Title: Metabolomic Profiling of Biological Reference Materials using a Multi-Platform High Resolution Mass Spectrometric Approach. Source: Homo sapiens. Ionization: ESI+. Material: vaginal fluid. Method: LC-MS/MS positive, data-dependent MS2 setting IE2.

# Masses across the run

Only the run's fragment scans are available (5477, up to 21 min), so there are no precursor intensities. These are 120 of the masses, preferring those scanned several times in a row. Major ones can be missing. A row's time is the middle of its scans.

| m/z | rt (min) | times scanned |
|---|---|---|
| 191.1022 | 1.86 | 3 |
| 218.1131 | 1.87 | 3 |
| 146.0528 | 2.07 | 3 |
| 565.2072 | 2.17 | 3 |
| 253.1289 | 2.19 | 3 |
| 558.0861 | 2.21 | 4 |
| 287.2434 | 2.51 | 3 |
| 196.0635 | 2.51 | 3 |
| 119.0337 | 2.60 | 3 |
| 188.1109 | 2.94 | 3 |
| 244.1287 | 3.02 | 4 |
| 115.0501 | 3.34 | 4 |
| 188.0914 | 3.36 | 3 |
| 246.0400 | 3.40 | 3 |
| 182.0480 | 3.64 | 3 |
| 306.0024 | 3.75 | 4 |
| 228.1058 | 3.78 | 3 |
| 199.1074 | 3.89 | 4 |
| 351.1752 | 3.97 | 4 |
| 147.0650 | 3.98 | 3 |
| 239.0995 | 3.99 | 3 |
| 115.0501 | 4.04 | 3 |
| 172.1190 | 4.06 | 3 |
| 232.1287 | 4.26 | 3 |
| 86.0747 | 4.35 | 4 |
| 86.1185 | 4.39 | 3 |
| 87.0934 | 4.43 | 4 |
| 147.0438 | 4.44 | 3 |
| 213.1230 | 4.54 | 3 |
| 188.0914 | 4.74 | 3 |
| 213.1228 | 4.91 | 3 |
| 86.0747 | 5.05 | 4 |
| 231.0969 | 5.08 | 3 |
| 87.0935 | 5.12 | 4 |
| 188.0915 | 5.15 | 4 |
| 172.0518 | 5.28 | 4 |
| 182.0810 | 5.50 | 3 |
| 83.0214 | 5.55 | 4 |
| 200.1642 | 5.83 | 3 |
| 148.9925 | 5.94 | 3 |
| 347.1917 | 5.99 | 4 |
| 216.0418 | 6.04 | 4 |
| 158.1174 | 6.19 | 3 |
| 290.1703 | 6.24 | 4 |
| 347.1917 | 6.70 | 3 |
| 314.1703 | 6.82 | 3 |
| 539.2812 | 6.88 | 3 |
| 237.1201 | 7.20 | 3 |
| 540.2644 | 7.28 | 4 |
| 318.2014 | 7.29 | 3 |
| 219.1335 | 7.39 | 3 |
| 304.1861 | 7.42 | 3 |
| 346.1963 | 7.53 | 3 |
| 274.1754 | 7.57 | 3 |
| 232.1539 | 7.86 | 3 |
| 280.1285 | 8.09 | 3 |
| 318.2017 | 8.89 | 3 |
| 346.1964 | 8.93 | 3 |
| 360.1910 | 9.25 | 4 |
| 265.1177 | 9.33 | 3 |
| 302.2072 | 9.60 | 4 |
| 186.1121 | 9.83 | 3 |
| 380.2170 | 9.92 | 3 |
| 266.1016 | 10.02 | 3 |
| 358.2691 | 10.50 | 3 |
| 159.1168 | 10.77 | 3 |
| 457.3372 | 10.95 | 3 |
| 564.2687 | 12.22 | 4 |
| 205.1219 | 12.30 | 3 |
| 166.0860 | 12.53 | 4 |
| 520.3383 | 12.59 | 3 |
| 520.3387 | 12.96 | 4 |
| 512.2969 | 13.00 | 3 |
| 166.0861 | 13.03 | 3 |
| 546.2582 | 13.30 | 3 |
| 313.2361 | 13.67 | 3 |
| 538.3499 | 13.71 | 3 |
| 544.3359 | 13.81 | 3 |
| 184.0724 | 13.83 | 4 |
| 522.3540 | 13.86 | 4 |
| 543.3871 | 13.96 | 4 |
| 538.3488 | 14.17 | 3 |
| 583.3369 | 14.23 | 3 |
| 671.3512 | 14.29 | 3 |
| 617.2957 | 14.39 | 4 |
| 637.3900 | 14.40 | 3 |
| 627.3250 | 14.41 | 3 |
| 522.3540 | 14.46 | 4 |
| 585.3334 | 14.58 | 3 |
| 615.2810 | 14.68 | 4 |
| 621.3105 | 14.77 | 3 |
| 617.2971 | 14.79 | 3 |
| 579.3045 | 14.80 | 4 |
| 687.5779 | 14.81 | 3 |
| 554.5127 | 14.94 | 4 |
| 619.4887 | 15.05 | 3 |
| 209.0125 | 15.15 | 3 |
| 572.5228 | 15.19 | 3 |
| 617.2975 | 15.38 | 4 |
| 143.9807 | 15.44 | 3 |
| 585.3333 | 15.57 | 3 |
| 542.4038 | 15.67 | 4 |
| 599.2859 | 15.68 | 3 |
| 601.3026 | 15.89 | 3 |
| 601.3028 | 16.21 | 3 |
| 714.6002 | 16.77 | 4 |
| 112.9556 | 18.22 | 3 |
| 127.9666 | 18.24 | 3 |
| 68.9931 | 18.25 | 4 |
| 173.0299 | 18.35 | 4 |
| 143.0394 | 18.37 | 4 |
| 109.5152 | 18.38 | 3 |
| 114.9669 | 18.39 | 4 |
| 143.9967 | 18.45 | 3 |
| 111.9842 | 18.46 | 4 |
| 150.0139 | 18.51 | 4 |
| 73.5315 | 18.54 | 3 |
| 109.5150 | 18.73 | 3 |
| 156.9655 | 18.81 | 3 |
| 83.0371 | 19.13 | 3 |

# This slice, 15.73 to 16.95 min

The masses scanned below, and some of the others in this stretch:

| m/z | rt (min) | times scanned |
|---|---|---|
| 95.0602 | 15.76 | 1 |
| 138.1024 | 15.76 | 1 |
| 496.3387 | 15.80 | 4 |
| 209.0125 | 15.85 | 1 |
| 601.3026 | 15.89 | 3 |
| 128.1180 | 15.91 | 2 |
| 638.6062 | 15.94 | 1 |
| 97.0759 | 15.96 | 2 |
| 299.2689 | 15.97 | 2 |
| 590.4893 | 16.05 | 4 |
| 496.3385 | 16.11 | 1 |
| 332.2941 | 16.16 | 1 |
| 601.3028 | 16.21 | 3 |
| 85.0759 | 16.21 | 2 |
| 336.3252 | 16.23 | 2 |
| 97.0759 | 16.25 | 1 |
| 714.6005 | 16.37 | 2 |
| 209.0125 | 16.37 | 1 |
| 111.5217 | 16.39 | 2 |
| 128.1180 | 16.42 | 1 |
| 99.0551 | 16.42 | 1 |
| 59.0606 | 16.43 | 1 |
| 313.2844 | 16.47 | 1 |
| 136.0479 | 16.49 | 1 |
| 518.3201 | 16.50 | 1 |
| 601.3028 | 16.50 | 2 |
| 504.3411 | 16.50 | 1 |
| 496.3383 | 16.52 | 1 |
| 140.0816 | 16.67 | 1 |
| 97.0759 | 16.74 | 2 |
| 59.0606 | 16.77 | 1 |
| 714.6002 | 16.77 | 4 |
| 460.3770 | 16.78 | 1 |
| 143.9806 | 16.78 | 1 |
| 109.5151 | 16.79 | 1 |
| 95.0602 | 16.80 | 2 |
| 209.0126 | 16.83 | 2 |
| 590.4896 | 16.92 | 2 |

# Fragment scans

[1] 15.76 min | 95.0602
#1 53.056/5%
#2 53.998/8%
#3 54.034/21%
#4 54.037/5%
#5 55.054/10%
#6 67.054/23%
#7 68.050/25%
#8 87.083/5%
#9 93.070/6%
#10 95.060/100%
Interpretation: The ion is C5H7N2+. A better scan would help confirm this.
Peak formulas, by exact mass: 95.060 C5H7N2+ precursor | 68.050 C4H6N+ (HCN lost) | 55.054 C4H7+ (CN2 lost) | 54.034 C3H4N+ (C2H3N lost)

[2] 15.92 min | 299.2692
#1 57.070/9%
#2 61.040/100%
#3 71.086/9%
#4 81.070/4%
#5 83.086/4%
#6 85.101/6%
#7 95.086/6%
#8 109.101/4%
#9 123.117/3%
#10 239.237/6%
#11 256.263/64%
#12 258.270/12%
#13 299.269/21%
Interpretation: Ion C17H35N2O2+, likely [M+H]+ of C17H34N2O2; structure open.
Peak formulas, by exact mass: 299.269 C17H35N2O2+ precursor | 256.263 C16H34NO+ (HNCO lost) | 239.237 C16H31O+ (CH4N2O lost) | 109.101 C8H13+ (C9H22N2O2 lost) | 95.086 C7H11+ | 85.101 C6H13+ | 83.086 C6H11+ | 71.086 C5H11+ | 57.070 C4H9+
Structure candidates for C17H34N2O2 [M+H]+, most likely first: 27% N-carbamoylhexadecanamide, CCCCCCCCCCCCCCCC(=O)NC(N)=O | 73% not listed

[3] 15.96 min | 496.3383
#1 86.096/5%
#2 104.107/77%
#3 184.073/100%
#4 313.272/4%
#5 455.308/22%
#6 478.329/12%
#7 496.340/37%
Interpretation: [M+H]+ of LPC 16:0, C24H50NO7P (rule-based lipid annotation).
Peak formulas, by exact mass: 496.340 C24H51NO7P+ precursor | 478.329 C24H49NO6P+ (H2O lost) | 313.272 C19H37O3+ (C5H14NO4P lost) | 184.073 C5H15NO4P+ | 104.107 C5H14NO+ | 86.096 C5H12N+

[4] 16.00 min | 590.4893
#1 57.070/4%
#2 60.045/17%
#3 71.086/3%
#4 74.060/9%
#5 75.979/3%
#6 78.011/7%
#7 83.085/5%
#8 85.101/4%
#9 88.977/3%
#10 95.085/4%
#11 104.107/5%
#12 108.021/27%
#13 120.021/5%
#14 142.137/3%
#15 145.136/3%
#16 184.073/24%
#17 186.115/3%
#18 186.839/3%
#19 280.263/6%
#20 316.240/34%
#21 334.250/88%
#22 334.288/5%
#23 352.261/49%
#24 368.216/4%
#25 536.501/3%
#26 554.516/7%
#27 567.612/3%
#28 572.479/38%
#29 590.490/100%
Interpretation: Neutral losses: H2O to 572.479. Candidate ion formulas, none certain: C33H69NO5P+ 0.76; C34H69ClNO4+ 0.14. If right, neutral C33H68NO5P, [M+H]+. If C33H69NO5P+: fragments: 572.479 C33H67NO4P+, 352.261 C17H39NO4P+, 334.250 C17H37NO3P+, 280.263 C18H34NO+, 184.073 C5H15NO4P+, 104.107 C5H14NO+, 95.085 C7H11+, 85.101 C6H13+, 83.085 C6H11+, 74.060 C3H8NO+, 60.045 C2H6NO+, 57.070 C4H9+.

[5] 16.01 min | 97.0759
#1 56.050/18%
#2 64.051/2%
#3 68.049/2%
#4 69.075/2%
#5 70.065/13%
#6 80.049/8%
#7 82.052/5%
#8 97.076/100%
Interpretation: The ion is C5H9N2+.
Peak formulas, by exact mass: 97.076 C5H9N2+ precursor | 80.049 C5H6N+ (NH3 lost) | 70.065 C4H8N+ (HCN lost) | 68.049 C4H6N+ (CH3N lost) | 56.050 C3H6N+ (C2H3N lost)

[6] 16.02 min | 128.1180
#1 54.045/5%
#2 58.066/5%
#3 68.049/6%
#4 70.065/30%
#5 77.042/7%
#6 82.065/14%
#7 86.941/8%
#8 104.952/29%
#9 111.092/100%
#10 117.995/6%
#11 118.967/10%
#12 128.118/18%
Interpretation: The ion is C6H14N3+.
Peak formulas, by exact mass: 128.118 C6H14N3+ precursor | 111.092 C6H11N2+ (NH3 lost) | 82.065 C5H8N+ (CH6N2 lost) | 70.065 C4H8N+ (C2H6N2 lost) | 68.049 C4H6N+ (C2H8N2 lost) | 58.066 C3H8N+ (C3H6N2 lost)

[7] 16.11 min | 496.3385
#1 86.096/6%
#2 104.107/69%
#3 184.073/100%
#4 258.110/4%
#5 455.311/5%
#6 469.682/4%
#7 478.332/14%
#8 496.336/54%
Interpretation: lysophosphatidylcholine; LPC 16:0; C24H50NO7P; [M+H]+.
Peak formulas, by exact mass: 496.336 C24H51NO7P+ precursor | 455.311 C22H48O7P+ (C2H3N lost) | 184.073 C5H15NO4P+ | 104.107 C5H14NO+ | 86.096 C5H12N+

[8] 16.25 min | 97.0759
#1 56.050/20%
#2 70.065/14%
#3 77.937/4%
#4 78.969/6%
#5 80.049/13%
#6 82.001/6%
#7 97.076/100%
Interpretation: The ion is C5H9N2+.
Peak formulas, by exact mass: 97.076 C5H9N2+ precursor | 80.049 C5H6N+ (NH3 lost) | 70.065 C4H8N+ (HCN lost) | 56.050 C3H6N+ (C2H3N lost)

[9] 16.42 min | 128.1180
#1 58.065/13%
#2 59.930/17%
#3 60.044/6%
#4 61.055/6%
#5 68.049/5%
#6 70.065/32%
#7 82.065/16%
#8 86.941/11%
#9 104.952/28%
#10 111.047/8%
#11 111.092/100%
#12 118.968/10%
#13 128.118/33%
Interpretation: The ion is C6H14N3+.
Peak formulas, by exact mass: 128.118 C6H14N3+ precursor | 111.092 C6H11N2+ (NH3 lost) | 82.065 C5H8N+ (CH6N2 lost) | 70.065 C4H8N+ (C2H6N2 lost) | 68.049 C4H6N+ (C2H8N2 lost) | 58.065 C3H8N+ (C3H6N2 lost)

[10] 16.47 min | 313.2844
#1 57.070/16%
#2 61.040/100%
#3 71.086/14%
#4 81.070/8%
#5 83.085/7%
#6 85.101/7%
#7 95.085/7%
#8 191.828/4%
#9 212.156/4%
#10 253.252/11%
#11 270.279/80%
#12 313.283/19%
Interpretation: Tentatively N-carbamoylheptadecanamide, CCCCCCCCCCCCCCCCC(=O)NC(N)=O or a related isomer (C18H36N2O2, [M+H]+). Likely class: Carboximidic acids and derivatives.
Peak formulas, by exact mass: 313.283 C18H37N2O2+ precursor | 270.279 C17H36NO+ (HNCO lost) | 253.252 C17H33O+ (CH4N2O lost) | 95.085 C7H11+ | 85.101 C6H13+ | 83.085 C6H11+ | 81.070 C6H9+ | 71.086 C5H11+ | 57.070 C4H9+

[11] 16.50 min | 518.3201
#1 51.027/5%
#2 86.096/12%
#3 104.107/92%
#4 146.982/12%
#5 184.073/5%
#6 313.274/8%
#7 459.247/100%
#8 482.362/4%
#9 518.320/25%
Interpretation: [M+Na]+ of LPC 16:0, C24H50NO7P; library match, given at the level the spectrum supports.
Peak formulas, by exact mass: 518.320 C24H50NNaO7P+ precursor | 459.247 C21H41NaO7P+ (C3H9N lost) | 313.274 C19H37O3+ | 146.982 C2H5NaO4P+ | 104.107 C5H14NO+ | 86.096 C5H12N+

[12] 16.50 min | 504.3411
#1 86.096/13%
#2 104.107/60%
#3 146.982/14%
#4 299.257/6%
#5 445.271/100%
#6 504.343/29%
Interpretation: The ion is C24H52NNaO6P+.

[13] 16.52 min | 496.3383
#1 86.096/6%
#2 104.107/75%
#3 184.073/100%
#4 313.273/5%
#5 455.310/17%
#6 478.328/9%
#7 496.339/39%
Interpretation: Fragments are those of a lysophosphatidylcholine. Mass fits LPC 16:0, C24H50NO7P, as [M+H]+.
Peak formulas, by exact mass: 496.339 C24H51NO7P+ precursor | 478.328 C24H49NO6P+ (H2O lost) | 313.273 C19H37O3+ (C5H14NO4P lost) | 184.073 C5H15NO4P+ | 104.107 C5H14NO+ | 86.096 C5H12N+

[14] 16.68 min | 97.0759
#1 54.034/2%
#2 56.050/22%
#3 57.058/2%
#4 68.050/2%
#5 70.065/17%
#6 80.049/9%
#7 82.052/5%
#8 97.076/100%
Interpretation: The ion is C5H9N2+.
Peak formulas, by exact mass: 97.076 C5H9N2+ precursor | 80.049 C5H6N+ (NH3 lost) | 70.065 C4H8N+ (HCN lost) | 68.050 C4H6N+ (CH3N lost) | 56.050 C3H6N+ (C2H3N lost) | 54.034 C3H4N+ (C2H5N lost)

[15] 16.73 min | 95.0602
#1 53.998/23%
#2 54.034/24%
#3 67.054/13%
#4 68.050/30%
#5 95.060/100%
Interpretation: The ion is C5H7N2+.
Peak formulas, by exact mass: 95.060 C5H7N2+ precursor | 68.050 C4H6N+ (HCN lost) | 54.034 C3H4N+ (C2H3N lost)

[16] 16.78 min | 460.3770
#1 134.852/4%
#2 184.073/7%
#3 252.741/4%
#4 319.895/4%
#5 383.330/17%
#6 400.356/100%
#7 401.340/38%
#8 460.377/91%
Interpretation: Tentative composition C29H50NO3+.
Peak formulas, by exact mass: 460.377 C29H50NO3+ precursor | 401.340 C27H45O2+ (C2H5NO lost) | 400.356 C27H46NO+ (C2H4O2 lost) | 383.330 C27H43O+ (C2H7NO2 lost)
Structure candidates for C29H49NO3 [M+H]+, most likely first: 14% CC(=O)OC1CC2N(C)C(=O)CCC2(C)C2CCC3(C)C(C(C)CCCC(C)C)CCC3C12 | 8% CC(=O)OC1CC(=O)N(C)C2CCC3C4CCC(C(C)CCCC(C)C)C4(C)CCC3C12C | 78% not listed

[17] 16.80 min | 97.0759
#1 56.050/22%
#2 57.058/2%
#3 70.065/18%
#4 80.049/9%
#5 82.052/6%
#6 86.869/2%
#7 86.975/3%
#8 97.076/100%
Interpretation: The ion is C5H9N2+.
Peak formulas, by exact mass: 97.076 C5H9N2+ precursor | 80.049 C5H6N+ (NH3 lost) | 70.065 C4H8N+ (HCN lost) | 56.050 C3H6N+ (C2H3N lost)

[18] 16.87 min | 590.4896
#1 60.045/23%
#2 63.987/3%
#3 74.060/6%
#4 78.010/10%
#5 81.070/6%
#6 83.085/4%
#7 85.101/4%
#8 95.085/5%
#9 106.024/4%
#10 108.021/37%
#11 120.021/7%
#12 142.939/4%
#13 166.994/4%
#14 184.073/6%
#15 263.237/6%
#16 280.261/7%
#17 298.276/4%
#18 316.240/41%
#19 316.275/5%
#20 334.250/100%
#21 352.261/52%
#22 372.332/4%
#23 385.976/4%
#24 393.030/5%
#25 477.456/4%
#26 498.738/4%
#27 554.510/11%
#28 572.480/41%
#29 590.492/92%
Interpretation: Neutral losses: H2O to 572.480. Candidate ion formulas, none certain: C33H69NO5P+ 0.76; C34H69ClNO4+ 0.14. If right, neutral C33H68NO5P, [M+H]+. If C33H69NO5P+: assigned product ions: 572.480 C33H67NO4P+, 352.261 C17H39NO4P+, 334.250 C17H37NO3P+, 263.237 C18H31O+, 184.073 C5H15NO4P+, 95.085 C7H11+, 81.070 C6H9+, 74.060 C3H8NO+, 60.045 C2H6NO+.

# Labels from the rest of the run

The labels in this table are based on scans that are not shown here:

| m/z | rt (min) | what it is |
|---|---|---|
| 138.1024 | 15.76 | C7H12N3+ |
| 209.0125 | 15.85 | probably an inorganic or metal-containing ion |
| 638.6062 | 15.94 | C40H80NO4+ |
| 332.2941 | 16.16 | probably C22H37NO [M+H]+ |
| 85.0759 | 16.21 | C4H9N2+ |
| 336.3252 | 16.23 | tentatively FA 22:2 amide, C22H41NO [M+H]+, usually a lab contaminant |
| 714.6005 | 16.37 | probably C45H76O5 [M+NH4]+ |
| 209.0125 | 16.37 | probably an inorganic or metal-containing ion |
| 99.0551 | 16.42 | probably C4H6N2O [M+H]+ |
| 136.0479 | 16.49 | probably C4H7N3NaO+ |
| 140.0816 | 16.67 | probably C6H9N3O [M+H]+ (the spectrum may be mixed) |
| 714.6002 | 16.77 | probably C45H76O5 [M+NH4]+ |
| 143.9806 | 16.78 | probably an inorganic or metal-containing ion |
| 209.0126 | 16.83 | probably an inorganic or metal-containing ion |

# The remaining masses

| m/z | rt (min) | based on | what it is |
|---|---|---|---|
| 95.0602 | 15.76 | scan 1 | probably C5H7N2+ |
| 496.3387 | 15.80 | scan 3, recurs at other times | LPC 16:0, C24H50NO7P [M+H]+ (perhaps background, or a peak's tail) |
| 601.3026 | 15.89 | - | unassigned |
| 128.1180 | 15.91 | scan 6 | C6H14N3+ |
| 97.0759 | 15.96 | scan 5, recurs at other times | C5H9N2+ (perhaps background, or a peak's tail) |
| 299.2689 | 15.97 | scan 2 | probably C17H34N2O2 [M+H]+ |
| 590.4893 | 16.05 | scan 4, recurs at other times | unassigned (perhaps background, or a peak's tail) |
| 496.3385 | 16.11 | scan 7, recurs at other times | LPC 16:0, C24H50NO7P [M+H]+ (perhaps background, or a peak's tail) |
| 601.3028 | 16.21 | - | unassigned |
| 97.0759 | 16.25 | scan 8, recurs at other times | C5H9N2+ (perhaps background, or a peak's tail) |
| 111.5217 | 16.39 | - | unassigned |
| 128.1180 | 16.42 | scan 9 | C6H14N3+ |
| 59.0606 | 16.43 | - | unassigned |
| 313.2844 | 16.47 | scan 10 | tentatively N-carbamoylheptadecanamide or an isomer, C18H36N2O2 [M+H]+ |
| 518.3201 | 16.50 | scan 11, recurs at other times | putatively LPC 16:0, C24H50NO7P [M+Na]+ (perhaps background, or a peak's tail) |
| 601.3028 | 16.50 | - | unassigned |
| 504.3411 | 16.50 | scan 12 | probably C24H52NNaO6P+ |
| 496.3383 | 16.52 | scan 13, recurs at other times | LPC 16:0, C24H50NO7P [M+H]+ (perhaps background, or a peak's tail) |
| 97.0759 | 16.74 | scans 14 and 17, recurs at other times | C5H9N2+ (perhaps background, or a peak's tail) |
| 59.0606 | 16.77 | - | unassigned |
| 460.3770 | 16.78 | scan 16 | tentatively C29H50NO3+ |
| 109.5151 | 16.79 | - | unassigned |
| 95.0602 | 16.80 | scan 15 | C5H7N2+ |
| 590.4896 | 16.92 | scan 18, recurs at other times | unassigned (perhaps background, or a peak's tail) |